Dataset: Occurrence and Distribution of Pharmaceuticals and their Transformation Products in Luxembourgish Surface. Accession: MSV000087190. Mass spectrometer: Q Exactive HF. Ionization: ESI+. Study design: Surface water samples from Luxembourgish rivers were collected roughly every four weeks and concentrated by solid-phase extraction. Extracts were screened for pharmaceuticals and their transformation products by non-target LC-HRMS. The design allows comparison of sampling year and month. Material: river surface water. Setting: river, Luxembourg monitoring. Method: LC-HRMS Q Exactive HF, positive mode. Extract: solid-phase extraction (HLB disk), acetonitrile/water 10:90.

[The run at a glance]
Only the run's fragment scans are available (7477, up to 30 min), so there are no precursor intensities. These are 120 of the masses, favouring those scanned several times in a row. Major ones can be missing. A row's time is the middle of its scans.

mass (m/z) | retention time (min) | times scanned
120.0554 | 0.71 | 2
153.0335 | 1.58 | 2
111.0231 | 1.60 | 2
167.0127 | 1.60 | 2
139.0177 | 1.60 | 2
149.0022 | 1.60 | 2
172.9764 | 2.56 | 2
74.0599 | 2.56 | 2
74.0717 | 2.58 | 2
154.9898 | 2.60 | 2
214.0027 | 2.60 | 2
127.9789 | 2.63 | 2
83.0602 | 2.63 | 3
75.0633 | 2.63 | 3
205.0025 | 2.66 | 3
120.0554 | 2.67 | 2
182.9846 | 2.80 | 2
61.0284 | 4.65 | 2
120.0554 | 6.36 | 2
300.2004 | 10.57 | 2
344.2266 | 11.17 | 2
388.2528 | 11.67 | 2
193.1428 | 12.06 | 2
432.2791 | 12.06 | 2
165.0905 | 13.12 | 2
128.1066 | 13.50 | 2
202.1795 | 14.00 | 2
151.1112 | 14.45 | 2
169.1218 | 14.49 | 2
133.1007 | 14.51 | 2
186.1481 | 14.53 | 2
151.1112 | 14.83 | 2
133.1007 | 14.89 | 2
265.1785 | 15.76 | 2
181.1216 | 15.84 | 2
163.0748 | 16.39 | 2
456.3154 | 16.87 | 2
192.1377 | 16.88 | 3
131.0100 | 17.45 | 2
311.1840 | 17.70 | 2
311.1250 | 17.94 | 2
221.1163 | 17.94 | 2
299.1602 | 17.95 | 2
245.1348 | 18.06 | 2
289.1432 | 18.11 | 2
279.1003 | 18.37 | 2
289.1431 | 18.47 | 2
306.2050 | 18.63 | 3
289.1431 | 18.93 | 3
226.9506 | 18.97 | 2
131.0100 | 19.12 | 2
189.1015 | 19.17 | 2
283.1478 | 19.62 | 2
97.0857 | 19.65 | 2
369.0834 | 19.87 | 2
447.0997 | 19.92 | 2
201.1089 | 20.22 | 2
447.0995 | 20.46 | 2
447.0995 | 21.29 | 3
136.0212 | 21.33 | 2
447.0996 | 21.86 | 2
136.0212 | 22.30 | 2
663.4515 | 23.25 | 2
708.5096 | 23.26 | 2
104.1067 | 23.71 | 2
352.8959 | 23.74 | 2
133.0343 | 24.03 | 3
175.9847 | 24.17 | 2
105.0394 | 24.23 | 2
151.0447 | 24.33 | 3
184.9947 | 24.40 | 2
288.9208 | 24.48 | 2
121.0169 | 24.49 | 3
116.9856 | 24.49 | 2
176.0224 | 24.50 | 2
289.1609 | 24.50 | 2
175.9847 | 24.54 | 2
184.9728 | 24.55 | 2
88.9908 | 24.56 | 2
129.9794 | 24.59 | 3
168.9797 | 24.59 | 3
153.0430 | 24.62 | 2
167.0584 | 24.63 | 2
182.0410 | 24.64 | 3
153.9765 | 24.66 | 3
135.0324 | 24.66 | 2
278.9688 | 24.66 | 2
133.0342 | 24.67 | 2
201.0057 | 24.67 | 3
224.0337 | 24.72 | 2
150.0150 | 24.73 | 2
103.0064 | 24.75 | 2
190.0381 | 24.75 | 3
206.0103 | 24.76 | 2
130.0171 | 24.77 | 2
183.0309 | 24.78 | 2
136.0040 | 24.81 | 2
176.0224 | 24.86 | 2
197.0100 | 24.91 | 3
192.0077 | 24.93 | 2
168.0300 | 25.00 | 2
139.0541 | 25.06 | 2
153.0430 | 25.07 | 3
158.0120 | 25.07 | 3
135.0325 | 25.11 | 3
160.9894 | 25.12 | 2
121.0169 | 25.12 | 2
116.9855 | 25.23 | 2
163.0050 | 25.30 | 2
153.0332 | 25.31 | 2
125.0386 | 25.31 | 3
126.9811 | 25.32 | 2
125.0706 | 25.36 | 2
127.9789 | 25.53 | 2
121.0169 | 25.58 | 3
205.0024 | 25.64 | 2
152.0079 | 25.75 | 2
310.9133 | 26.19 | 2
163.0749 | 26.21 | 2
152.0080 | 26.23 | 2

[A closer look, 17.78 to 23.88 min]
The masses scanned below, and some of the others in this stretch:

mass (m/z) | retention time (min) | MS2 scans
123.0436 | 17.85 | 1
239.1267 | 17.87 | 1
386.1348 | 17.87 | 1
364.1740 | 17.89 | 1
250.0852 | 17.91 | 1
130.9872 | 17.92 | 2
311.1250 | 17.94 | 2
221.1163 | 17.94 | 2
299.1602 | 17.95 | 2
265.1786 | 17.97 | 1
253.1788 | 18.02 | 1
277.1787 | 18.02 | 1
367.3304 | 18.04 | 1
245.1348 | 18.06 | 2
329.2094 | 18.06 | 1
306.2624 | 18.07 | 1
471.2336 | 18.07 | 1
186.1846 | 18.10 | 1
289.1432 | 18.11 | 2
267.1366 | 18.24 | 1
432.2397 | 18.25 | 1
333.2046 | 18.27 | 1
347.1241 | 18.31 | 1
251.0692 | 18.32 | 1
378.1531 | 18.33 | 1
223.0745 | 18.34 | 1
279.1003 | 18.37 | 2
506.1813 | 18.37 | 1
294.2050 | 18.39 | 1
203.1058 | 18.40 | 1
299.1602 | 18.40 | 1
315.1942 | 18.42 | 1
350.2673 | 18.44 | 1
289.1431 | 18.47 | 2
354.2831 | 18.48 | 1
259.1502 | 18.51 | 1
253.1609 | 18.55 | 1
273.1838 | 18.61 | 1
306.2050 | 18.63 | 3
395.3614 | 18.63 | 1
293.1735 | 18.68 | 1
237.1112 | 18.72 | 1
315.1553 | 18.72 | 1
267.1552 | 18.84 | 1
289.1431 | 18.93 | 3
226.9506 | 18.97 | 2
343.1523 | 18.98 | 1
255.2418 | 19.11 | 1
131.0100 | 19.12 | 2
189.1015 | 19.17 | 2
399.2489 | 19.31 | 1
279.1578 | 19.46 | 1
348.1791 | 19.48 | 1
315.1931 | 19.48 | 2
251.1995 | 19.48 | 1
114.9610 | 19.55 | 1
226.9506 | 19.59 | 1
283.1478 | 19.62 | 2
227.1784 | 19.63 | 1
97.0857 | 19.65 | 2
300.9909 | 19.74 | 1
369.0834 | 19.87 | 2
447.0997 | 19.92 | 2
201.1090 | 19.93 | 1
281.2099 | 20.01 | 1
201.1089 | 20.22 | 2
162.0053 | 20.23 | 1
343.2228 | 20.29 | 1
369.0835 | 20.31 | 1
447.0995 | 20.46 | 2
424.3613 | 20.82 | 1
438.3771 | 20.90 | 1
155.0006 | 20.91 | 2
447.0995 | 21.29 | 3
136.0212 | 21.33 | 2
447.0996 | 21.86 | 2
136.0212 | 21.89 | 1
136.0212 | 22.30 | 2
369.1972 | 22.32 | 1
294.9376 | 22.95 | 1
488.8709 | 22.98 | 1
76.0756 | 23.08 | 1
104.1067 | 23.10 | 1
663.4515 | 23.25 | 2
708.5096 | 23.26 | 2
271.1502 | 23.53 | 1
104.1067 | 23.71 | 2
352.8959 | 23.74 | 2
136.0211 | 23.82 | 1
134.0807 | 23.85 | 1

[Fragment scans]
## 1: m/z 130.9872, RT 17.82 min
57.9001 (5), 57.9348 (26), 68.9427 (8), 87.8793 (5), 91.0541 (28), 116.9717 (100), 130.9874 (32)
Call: Reads as inorganic or metal-containing ion. (p = 0.80)

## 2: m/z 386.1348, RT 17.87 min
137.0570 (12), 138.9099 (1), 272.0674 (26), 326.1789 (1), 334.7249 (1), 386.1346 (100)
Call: C22H21NNaO4+; most likely C22H21NO4 as [M+Na]+. No structure assigned. Another ion of the same compound would help confirm this. (p = 0.90).
Peak formulas, by exact mass:
  137.0570 C6H10NaO2+
  272.0674 C16H11NNaO2+ (C6H10O2 lost)
  386.1346 C22H21NNaO4+ (precursor)

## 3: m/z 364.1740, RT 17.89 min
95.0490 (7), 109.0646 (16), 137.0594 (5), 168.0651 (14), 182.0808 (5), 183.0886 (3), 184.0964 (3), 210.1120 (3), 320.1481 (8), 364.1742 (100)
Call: C19H26NO6+; most likely C19H25NO6 as [M+H]+. No structure assigned. (p = 0.82).
Peak formulas, by exact mass:
  95.0490 C6H7O+
  109.0646 C7H9O+
  137.0594 C8H9O2+
  168.0651 C8H10NO3+ (C11H16O3 lost)
  182.0808 C9H12NO3+ (C10H14O3 lost)
  183.0886 C9H13NO3+•
  184.0964 C9H14NO3+ (C10H12O3 lost)
  210.1120 C11H16NO3+ (C8H10O3 lost)
  320.1481 C17H22NO5+ (C2H4O lost)
  364.1742 C19H26NO6+ (precursor)

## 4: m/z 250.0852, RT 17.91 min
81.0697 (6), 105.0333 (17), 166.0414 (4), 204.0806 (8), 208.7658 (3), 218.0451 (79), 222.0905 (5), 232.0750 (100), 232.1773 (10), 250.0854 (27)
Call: C16H12NO2+; most likely C16H11NO2 as [M+H]+. No structure assigned. (p = 0.85).
Peak formulas, by exact mass:
  105.0333 C7H5O+ (C9H7NO lost)
  204.0806 C15H10N+ (CH2O2 lost)
  222.0905 C15H12NO+ (CO lost)
  232.0750 C16H10NO+ (H2O lost)
  250.0854 C16H12NO2+ (precursor)

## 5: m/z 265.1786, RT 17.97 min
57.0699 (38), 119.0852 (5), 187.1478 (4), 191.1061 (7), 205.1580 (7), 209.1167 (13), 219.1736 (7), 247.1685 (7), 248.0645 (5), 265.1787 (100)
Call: Ion formula C16H25O3+; adduct and structure open. (p = 0.99).
Peak formulas, by exact mass:
  57.0699 C4H9+
  119.0852 C9H11+ (C7H14O3 lost)
  187.1478 C14H19+ (C2H6O3 lost)
  191.1061 C12H15O2+ (C4H10O lost)
  205.1580 C14H21O+ (C2H4O2 lost)
  209.1167 C12H17O3+ (C4H8 lost)
  219.1736 C15H23O+ (CH2O2 lost)
  247.1685 C16H23O2+ (H2O lost)
  265.1787 C16H25O3+ (precursor)

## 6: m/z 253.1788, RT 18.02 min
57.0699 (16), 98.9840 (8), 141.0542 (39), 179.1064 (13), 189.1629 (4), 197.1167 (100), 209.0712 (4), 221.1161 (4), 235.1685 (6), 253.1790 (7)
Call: C15H25O3+; most likely C15H24O3 as [M+H]+. No structure assigned. (p = 0.94).
Peak formulas, by exact mass:
  57.0699 C4H9+ (C11H16O3 lost)
  141.0542 C7H9O3+ (C8H16 lost)
  179.1064 C11H15O2+ (C4H10O lost)
  197.1167 C11H17O3+ (C4H8 lost)
  235.1685 C15H23O2+ (H2O lost)
  253.1790 C15H25O3+ (precursor)

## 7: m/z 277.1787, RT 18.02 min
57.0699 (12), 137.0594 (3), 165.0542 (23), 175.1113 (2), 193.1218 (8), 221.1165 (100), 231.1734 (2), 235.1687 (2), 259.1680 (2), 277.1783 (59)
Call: Ion formula C17H25O3+; adduct and structure open. (p = 1.00).
Peak formulas, by exact mass:
  57.0699 C4H9+
  165.0542 C9H9O3+ (C8H16 lost)
  193.1218 C12H17O2+ (C5H8O lost)
  221.1165 C13H17O3+ (C4H8 lost)
  277.1783 C17H25O3+ (precursor)

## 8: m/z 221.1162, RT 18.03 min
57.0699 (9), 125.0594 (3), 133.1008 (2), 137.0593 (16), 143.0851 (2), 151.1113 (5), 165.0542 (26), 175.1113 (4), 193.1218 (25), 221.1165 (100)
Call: Ion formula C13H17O3+; adduct and structure open. (p = 1.00).
Peak formulas, by exact mass:
  57.0699 C4H9+ (C9H8O3 lost)
  125.0594 C7H9O2+ (C6H8O lost)
  133.1008 C10H13+ (C3H4O3 lost)
  137.0593 C8H9O2+ (C5H8O lost)
  143.0851 C11H11+ (C2H6O3 lost)
  151.1113 C10H15O+ (C3H2O2 lost)
  165.0542 C9H9O3+ (C4H8 lost)
  175.1113 C12H15O+ (CH2O2 lost)
  193.1218 C12H17O2+ (CO lost)
  221.1165 C13H17O3+ (precursor)

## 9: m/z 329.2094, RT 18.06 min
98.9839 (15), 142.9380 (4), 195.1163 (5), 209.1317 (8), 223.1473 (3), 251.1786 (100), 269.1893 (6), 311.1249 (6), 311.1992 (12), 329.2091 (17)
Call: Tentative composition C21H29O3+. (p = 0.78).
Peak formulas, by exact mass:
  195.1163 C15H15+ (C6H14O3 lost)
  209.1317 C16H17+ (C5H12O3 lost)
  251.1786 C19H23+ (C2H6O3 lost)
  269.1893 C19H25O+ (C2H4O2 lost)
  311.1992 C21H27O2+ (H2O lost)
  329.2091 C21H29O3+ (precursor)

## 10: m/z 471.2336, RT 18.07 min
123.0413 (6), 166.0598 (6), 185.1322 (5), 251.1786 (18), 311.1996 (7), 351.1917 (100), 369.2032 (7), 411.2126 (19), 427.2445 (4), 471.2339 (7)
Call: C25H36NaO7+; most likely C25H36O7 as [M+Na]+. No structure assigned. (p = 0.72).
Peak formulas, by exact mass:
  123.0413 C5H8NaO2+
  185.1322 C14H17+
  251.1786 C19H23+
  311.1996 C21H27O2+ (C4H9NaO5 lost)
  351.1917 C21H28NaO3+ (C4H8O4 lost)
  369.2032 C21H30NaO4+ (C4H6O3 lost)
  411.2126 C23H32NaO5+ (C2H4O2 lost)
  471.2339 C25H36NaO7+ (precursor)
Ranked candidates for C25H36O7 [M+Na]+:
  COC(=O)C1CC2OC23C2CCC4CC(OC(C)=O)CCC4(C)C2C(OC(C)=O)CC13C: 0.18
  COC(=O)C1CC2OC23C2CCC4CC(OC(C)=O)CCC4(C)C2CC(OC(C)=O)C13C: 0.07
  other: 0.75

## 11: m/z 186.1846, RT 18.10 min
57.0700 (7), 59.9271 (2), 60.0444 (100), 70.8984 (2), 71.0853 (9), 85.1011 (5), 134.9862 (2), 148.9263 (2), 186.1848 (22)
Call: C11H24NO+; most likely C11H23NO as [M+H]+. No structure assigned. (p = 0.99).
Peak formulas, by exact mass:
  57.0700 C4H9+ (C7H15NO lost)
  60.0444 C2H6NO+ (C9H18 lost)
  71.0853 C5H11+ (C6H13NO lost)
  85.1011 C6H13+ (C5H11NO lost)
  186.1848 C11H24NO+ (precursor)

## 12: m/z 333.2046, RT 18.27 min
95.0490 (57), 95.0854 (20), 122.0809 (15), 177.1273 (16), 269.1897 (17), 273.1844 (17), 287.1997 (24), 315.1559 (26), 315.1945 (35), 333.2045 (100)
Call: Ion formula C20H29O4+; adduct and structure open. (p = 0.99).
Peak formulas, by exact mass:
  95.0490 C6H7O+
  95.0854 C7H11+
  177.1273 C12H17O+ (C8H12O3 lost)
  269.1897 C19H25O+ (CH2O2 + H2O lost)
  273.1844 C18H25O2+ (C2H4O2 lost)
  287.1997 C19H27O2+ (CH2O2 lost)
  315.1945 C20H27O3+ (H2O lost)
  333.2045 C20H29O4+ (precursor)
Ranked candidates for C20H28O4 [M+H]+:
  CC1CCC2(CO)C(C(=O)O)=CCCC2C1(C)CCc1ccoc1: 0.08
  CC1CC(O)C2(C)C(C(=O)O)=CCCC2C1(C)CCc1ccoc1: 0.07
  CC1CCC2(C)C(C(=O)O)=CCCC2C1(C)CCc1ccoc1O: 0.04
  other: 0.81

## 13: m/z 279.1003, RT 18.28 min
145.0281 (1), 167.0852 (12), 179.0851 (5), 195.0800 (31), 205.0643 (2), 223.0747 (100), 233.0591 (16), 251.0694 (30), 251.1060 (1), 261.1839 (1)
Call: C18H15O3+; most likely C18H14O3 as [M+H]+. No structure assigned. (p = 0.94).
Peak formulas, by exact mass:
  167.0852 C13H11+ (C5H4O3 lost)
  179.0851 C14H11+ (C4H4O3 lost)
  195.0800 C14H11O+ (C4H4O2 lost)
  223.0747 C15H11O2+ (C3H4O lost)
  233.0591 C16H9O2+ (C2H6O lost)
  251.0694 C16H11O3+ (C2H4 lost)
Ranked candidates for C18H14O3 [M+H]+:
  2-ethoxy-3-phenylnaphthalene-1,4-dione, CCOC1=C(c2ccccc2)C(=O)c2ccccc2C1=O: 0.34
  2-ethoxy-6-phenylnaphthalene-1,4-dione, CCOC1=CC(=O)c2cc(-c3ccccc3)ccc2C1=O: 0.12
  2-(4-ethoxyphenyl)naphthalene-1,4-dione, CCOc1ccc(C2=CC(=O)c3ccccc3C2=O)cc1: 0.05
  2-ethoxy-5-phenylnaphthalene-1,4-dione, CCOC1=CC(=O)c2c(cccc2-c2ccccc2)C1=O: 0.03
  other: 0.46

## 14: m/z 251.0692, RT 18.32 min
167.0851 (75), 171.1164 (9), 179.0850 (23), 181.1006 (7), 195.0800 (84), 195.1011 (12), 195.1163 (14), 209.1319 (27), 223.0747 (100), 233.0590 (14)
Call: C16H11O3+; most likely C16H10O3 as [M+H]+. No structure assigned. (p = 0.94).
Peak formulas, by exact mass:
  167.0851 C13H11+ (C3O3 lost)
  179.0850 C14H11+ (C2O3 lost)
  195.0800 C14H11O+ (C2O2 lost)
  223.0747 C15H11O2+ (CO lost)
  233.0590 C16H9O2+ (H2O lost)

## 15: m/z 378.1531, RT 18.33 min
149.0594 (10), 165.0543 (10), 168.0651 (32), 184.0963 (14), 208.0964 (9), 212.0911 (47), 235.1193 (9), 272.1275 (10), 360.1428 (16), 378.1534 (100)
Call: Tentative composition C19H24NO7+. (p = 0.63).
Peak formulas, by exact mass:
  149.0594 C9H9O2+
  165.0543 C9H9O3+
  168.0651 C8H10NO3+
  184.0963 C9H14NO3+ (C10H10O4 lost)
  208.0964 C11H14NO3+ (C8H10O4 lost)
  212.0911 C10H14NO4+ (C9H10O3 lost)
  235.1193 C13H17NO3+•
  272.1275 C16H18NO3+ (C3H6O4 lost)
  360.1428 C19H22NO6+ (H2O lost)
  378.1534 C19H24NO7+ (precursor)

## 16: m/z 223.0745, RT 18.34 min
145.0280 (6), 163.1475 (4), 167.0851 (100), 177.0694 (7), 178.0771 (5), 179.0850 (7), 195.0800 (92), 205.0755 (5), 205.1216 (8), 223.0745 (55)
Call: Ion formula C15H11O2+; adduct and structure open. (p = 1.00).
Peak formulas, by exact mass:
  145.0280 C9H5O2+ (C6H6 lost)
  167.0851 C13H11+ (C2O2 lost)
  177.0694 C14H9+ (CH2O2 lost)
  179.0850 C14H11+ (CO2 lost)
  195.0800 C14H11O+ (CO lost)
  223.0745 C15H11O2+ (precursor)

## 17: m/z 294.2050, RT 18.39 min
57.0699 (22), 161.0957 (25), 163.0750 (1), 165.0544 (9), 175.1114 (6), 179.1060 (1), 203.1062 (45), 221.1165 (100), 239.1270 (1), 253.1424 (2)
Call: Ion formula C17H28NO3+; adduct and structure open. (p = 1.00).
Peak formulas, by exact mass:
  57.0699 C4H9+
  161.0957 C11H13O+ (C6H15NO2 lost)
  165.0544 C9H9O3+ (C8H19N lost)
  175.1114 C12H15O+ (C5H13NO2 lost)
  221.1165 C13H17O3+ (C4H11N lost)

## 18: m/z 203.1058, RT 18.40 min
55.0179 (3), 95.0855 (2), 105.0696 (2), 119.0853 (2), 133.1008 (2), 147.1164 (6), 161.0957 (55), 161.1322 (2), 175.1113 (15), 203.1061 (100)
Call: Ion formula C13H15O2+; adduct and structure open. (p = 1.00).
Peak formulas, by exact mass:
  55.0179 C3H3O+ (C10H12O lost)
  133.1008 C10H13+ (C3H2O2 lost)
  147.1164 C11H15+ (C2O2 lost)
  161.0957 C11H13O+ (C2H2O lost)
  175.1113 C12H15O+ (CO lost)
  203.1061 C13H15O2+ (precursor)

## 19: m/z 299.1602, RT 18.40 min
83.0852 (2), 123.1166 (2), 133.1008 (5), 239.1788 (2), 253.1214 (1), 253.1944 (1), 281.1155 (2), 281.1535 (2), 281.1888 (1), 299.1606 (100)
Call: Ion formula C17H24NaO3+; adduct and structure open. Another ion of the same compound would help confirm this. (p = 0.97).
Peak formulas, by exact mass:
  83.0852 C6H11+
  123.1166 C9H15+ (C8H9NaO3 lost)
  133.1008 C10H13+ (C7H11NaO3 lost)
  299.1606 C17H24NaO3+ (precursor)

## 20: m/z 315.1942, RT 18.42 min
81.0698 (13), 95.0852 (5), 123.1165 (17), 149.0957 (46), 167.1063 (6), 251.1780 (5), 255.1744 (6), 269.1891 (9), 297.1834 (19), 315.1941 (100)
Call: Ion formula C20H27O3+; adduct and structure open. (p = 0.98).
Peak formulas, by exact mass:
  81.0698 C6H9+
  95.0852 C7H11+
  123.1165 C9H15+ (C11H12O3 lost)
  149.0957 C10H13O+ (C10H14O2 lost)
  167.1063 C10H15O2+ (C10H12O lost)
  251.1780 C19H23+ (CH2O2 + H2O lost)
  255.1744 C18H23O+ (C2H4O2 lost)
  269.1891 C19H25O+ (CH2O2 lost)
  297.1834 C20H25O2+ (H2O lost)
  315.1941 C20H27O3+ (precursor)

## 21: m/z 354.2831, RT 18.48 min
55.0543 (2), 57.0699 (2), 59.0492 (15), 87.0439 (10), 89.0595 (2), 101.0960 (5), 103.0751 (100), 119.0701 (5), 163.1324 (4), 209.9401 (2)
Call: C17H40NO6+; most likely C17H36O6 as [M+NH4]+. No structure assigned. (p = 0.95). Class: Organooxygen compounds.
Peak formulas, by exact mass:
  59.0492 C3H7O+
  87.0439 C4H7O2+
  101.0960 C6H13O+
  103.0751 C5H11O2+
  119.0701 C5H11O3+
Ranked candidates for C17H36O6 [M+NH4]+:
  CCCCOCCOCCOCOCCOCCOCCCC: 0.42
  other: 0.58

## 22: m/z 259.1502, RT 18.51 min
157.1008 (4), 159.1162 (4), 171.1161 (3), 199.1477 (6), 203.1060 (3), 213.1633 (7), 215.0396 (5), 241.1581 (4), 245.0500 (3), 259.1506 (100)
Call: Small ions: 171.1161 C13H15+, 159.1162 C12H15+, 157.1008 C12H13+.

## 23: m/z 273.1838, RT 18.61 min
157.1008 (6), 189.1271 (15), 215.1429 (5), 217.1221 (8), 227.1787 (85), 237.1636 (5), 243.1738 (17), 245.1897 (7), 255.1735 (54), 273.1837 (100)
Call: Ion formula C18H25O2+; adduct and structure open. (p = 1.00).
Peak formulas, by exact mass:
  157.1008 C12H13+ (C6H12O2 lost)
  189.1271 C13H17O+ (C5H8O lost)
  215.1429 C15H19O+ (C3H6O lost)
  217.1221 C14H17O2+ (C4H8 lost)
  227.1787 C17H23+ (CH2O2 lost)
  237.1636 C18H21+ (2 H2O lost)
  243.1738 C17H23O+ (CH2O lost)
  245.1897 C17H25O+ (CO lost)
  255.1735 C18H23O+ (H2O lost)
  273.1837 C18H25O2+ (precursor)

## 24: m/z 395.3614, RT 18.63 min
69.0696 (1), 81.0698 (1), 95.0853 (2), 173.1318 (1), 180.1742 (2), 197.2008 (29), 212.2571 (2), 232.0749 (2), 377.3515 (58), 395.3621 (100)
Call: Tentative composition C24H47N2O2+. (p = 0.78).
Peak formulas, by exact mass:
  197.2008 C12H25N2+ (C12H22O2 lost)
  377.3515 C24H45N2O+ (H2O lost)
  395.3621 C24H47N2O2+ (precursor)

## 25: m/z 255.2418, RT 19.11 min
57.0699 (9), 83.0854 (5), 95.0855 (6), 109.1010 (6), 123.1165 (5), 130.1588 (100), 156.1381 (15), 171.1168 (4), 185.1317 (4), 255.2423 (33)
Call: C15H31N2O+; most likely C15H30N2O as [M+H]+. No structure assigned. (p = 0.92).
Peak formulas, by exact mass:
  57.0699 C4H9+ (C11H22N2O lost)
  83.0854 C6H11+ (C9H20N2O lost)
  95.0855 C7H11+ (C8H20N2O lost)
  109.1010 C8H13+ (C7H18N2O lost)
  123.1165 C9H15+ (C6H16N2O lost)
  130.1588 C8H20N+ (C7H11NO lost)
  156.1381 C9H18NO+ (C6H13N lost)
  255.2423 C15H31N2O+ (precursor)
Ranked candidates for C15H30N2O [M+H]+:
  1,1-dibutyl-3-cyclohexylurea, CCCCN(CCCC)C(=O)NC1CCCCC1: 0.31
  3-cyclohexyl-1,1-bis(2-methylpropyl)urea, CC(C)CN(CC(C)C)C(=O)NC1CCCCC1: 0.17
  other: 0.52

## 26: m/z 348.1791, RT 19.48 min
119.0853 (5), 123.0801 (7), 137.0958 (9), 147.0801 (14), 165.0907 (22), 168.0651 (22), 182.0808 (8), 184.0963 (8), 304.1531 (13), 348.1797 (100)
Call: Tentative composition C19H26NO5+. (p = 0.76).
Peak formulas, by exact mass:
  119.0853 C9H11+
  123.0801 C8H11O+
  137.0958 C9H13O+
  147.0801 C10H11O+
  165.0907 C10H13O2+ (C9H13NO3 lost)
  168.0651 C8H10NO3+ (C11H16O2 lost)
  182.0808 C9H12NO3+ (C10H14O2 lost)
  184.0963 C9H14NO3+ (C10H12O2 lost)
  304.1531 C17H22NO4+ (C2H4O lost)
  348.1797 C19H26NO5+ (precursor)

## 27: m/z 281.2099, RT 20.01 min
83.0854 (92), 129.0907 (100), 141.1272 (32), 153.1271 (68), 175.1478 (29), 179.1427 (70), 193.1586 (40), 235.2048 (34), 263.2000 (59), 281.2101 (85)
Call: Tentative composition C17H29O3+. (p = 0.76).
Peak formulas, by exact mass:
  83.0854 C6H11+ (C11H18O3 lost)
  129.0907 C7H13O2+ (C10H16O lost)
  141.1272 C9H17O+ (C8H12O2 lost)
  153.1271 C10H17O+ (C7H12O2 lost)
  175.1478 C13H19+ (C4H10O3 lost)
  179.1427 C12H19O+ (C5H10O2 lost)
  193.1586 C13H21O+ (C4H8O2 lost)
  235.2048 C16H27O+ (CH2O2 lost)
  263.2000 C17H27O2+ (H2O lost)
  281.2101 C17H29O3+ (precursor)

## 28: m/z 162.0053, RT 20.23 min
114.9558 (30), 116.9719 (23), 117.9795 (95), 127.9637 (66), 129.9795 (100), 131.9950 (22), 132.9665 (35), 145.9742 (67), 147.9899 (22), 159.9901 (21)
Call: Reads as inorganic or metal-containing ion. (p = 0.80)

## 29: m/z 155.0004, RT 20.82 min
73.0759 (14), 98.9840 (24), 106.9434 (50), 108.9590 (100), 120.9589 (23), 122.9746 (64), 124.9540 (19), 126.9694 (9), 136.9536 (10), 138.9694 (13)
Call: Losses from the precursor: CH4O to 122.9746, C2H6O to 108.9590.

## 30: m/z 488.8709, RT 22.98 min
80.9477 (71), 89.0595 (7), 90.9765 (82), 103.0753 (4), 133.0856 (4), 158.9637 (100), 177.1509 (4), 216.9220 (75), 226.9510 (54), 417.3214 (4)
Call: Reads as inorganic or metal-containing ion. (p = 0.80)

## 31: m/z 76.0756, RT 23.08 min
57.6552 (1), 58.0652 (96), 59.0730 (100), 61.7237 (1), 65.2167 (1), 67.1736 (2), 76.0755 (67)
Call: [M+H]+ of C3H9NO; probably Trimethylamine N-oxide, C[N+](C)(C)[O-] or a near isomer. (p = 0.73).
Peak formulas, by exact mass:
  58.0652 C3H8N+ (H2O lost)
  76.0755 C3H10NO+ (precursor)
Ranked candidates for C3H9NO [M+H]+:
  Trimethylamine N-oxide, C[N+](C)(C)[O-]: 0.45
  other: 0.55

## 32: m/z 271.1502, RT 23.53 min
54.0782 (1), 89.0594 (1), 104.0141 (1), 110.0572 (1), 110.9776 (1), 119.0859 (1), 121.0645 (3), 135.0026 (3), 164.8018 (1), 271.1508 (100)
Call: Small ions: 119.0859 C9H11+, 89.0594 C4H9O2+. Commonly read as 89.0594 (polyethylene glycol unit), though other structures fit.

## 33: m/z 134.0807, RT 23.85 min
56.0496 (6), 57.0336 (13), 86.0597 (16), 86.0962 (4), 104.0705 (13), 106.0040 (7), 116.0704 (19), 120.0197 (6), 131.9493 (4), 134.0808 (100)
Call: Losses from the precursor: H2O to 116.0704, CH2O to 104.0705. Ranked ion formulas (unconfirmed): C5H12NO3+, score 0.93. The first would be C5H11NO3 as [M+H]+. Assuming C5H12NO3+: fragment formulas: 116.0704 C5H10NO2+, 104.0705 C4H10NO2+, 86.0597 C4H8NO+, 57.0336 C3H5O+, 56.0496 C3H6N+.

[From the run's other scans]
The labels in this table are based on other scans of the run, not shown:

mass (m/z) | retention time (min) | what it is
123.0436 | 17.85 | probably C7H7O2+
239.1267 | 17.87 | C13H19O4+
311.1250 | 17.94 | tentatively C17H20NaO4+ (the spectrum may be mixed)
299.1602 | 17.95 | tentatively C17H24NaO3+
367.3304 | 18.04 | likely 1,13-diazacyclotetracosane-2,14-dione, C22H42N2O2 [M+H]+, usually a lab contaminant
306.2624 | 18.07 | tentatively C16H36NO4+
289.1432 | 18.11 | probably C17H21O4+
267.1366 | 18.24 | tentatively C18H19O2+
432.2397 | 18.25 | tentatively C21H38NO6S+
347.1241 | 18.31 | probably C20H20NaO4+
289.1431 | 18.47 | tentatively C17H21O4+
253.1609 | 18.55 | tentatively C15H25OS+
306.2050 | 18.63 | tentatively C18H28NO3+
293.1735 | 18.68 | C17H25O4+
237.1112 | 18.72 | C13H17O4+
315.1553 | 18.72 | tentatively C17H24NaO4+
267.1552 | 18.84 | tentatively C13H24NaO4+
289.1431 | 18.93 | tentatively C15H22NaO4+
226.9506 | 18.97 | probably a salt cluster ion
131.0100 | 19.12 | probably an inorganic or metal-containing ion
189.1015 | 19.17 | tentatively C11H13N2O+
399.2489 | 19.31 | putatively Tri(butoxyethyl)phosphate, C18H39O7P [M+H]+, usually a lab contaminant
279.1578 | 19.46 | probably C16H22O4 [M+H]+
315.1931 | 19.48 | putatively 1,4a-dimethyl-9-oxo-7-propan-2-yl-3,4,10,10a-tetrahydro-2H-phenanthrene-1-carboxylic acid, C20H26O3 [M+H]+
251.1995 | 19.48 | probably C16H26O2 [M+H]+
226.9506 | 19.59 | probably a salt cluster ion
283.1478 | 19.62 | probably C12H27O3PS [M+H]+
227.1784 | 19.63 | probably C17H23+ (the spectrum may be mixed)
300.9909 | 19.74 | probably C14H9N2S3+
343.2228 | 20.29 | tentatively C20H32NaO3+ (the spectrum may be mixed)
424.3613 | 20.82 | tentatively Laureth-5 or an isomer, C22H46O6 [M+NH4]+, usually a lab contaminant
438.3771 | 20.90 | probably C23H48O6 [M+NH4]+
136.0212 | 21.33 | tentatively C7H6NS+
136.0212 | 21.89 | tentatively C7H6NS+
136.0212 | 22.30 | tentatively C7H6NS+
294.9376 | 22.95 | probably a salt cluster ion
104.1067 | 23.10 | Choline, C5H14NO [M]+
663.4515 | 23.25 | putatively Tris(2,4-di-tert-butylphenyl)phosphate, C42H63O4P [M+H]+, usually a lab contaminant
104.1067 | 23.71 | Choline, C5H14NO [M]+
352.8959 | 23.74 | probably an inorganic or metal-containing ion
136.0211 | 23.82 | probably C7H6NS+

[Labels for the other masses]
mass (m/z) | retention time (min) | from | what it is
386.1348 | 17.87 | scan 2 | probably C22H21NO4 [M+Na]+
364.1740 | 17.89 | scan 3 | probably C19H25NO6 [M+H]+
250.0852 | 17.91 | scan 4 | probably C16H11NO2 [M+H]+
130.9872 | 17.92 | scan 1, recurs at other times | probably an inorganic or metal-containing ion (perhaps background, or a peak's tail)
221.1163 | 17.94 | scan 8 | C13H17O3+
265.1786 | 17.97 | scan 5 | C16H25O3+
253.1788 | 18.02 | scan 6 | probably C15H24O3 [M+H]+
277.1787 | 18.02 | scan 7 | C17H25O3+
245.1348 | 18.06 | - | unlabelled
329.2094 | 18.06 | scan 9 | tentatively C21H29O3+
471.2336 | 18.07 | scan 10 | probably C25H36O7 [M+Na]+
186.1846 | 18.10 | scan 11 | probably C11H23NO [M+H]+
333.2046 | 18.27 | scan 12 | C20H29O4+
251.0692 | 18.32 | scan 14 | probably C16H10O3 [M+H]+
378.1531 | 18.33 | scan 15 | tentatively C19H24NO7+
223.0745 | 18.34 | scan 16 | C15H11O2+
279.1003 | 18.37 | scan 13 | probably C18H14O3 [M+H]+
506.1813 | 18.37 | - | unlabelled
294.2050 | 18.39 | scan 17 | C17H28NO3+
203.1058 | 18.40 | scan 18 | C13H15O2+
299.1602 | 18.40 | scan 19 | probably C17H24NaO3+
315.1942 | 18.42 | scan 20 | C20H27O3+
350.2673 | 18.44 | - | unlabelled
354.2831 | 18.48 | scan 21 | probably C17H36O6 [M+NH4]+
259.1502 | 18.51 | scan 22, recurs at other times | unlabelled (perhaps background, or a peak's tail)
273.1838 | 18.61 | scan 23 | C18H25O2+
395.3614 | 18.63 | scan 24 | tentatively C24H47N2O2+
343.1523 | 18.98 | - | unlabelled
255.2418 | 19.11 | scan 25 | probably C15H30N2O [M+H]+
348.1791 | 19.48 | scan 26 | tentatively C19H26NO5+
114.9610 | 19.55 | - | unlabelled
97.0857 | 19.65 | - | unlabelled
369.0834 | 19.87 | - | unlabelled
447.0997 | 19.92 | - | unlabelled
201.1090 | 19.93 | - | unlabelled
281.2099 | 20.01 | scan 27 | tentatively C17H29O3+
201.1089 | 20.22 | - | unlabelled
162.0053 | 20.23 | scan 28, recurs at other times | probably an inorganic or metal-containing ion (perhaps background, or a peak's tail)
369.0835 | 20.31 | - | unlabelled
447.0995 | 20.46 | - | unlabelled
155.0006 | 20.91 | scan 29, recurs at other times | unlabelled (perhaps background, or a peak's tail)
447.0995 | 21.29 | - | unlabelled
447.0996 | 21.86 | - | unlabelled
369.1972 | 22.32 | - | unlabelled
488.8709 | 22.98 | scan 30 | probably an inorganic or metal-containing ion
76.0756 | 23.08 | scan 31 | likely Trimethylamine N-oxide or an isomer, C3H9NO [M+H]+
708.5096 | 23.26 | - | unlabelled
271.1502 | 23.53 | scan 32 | unlabelled
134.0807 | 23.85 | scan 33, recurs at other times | unlabelled (perhaps background, or a peak's tail)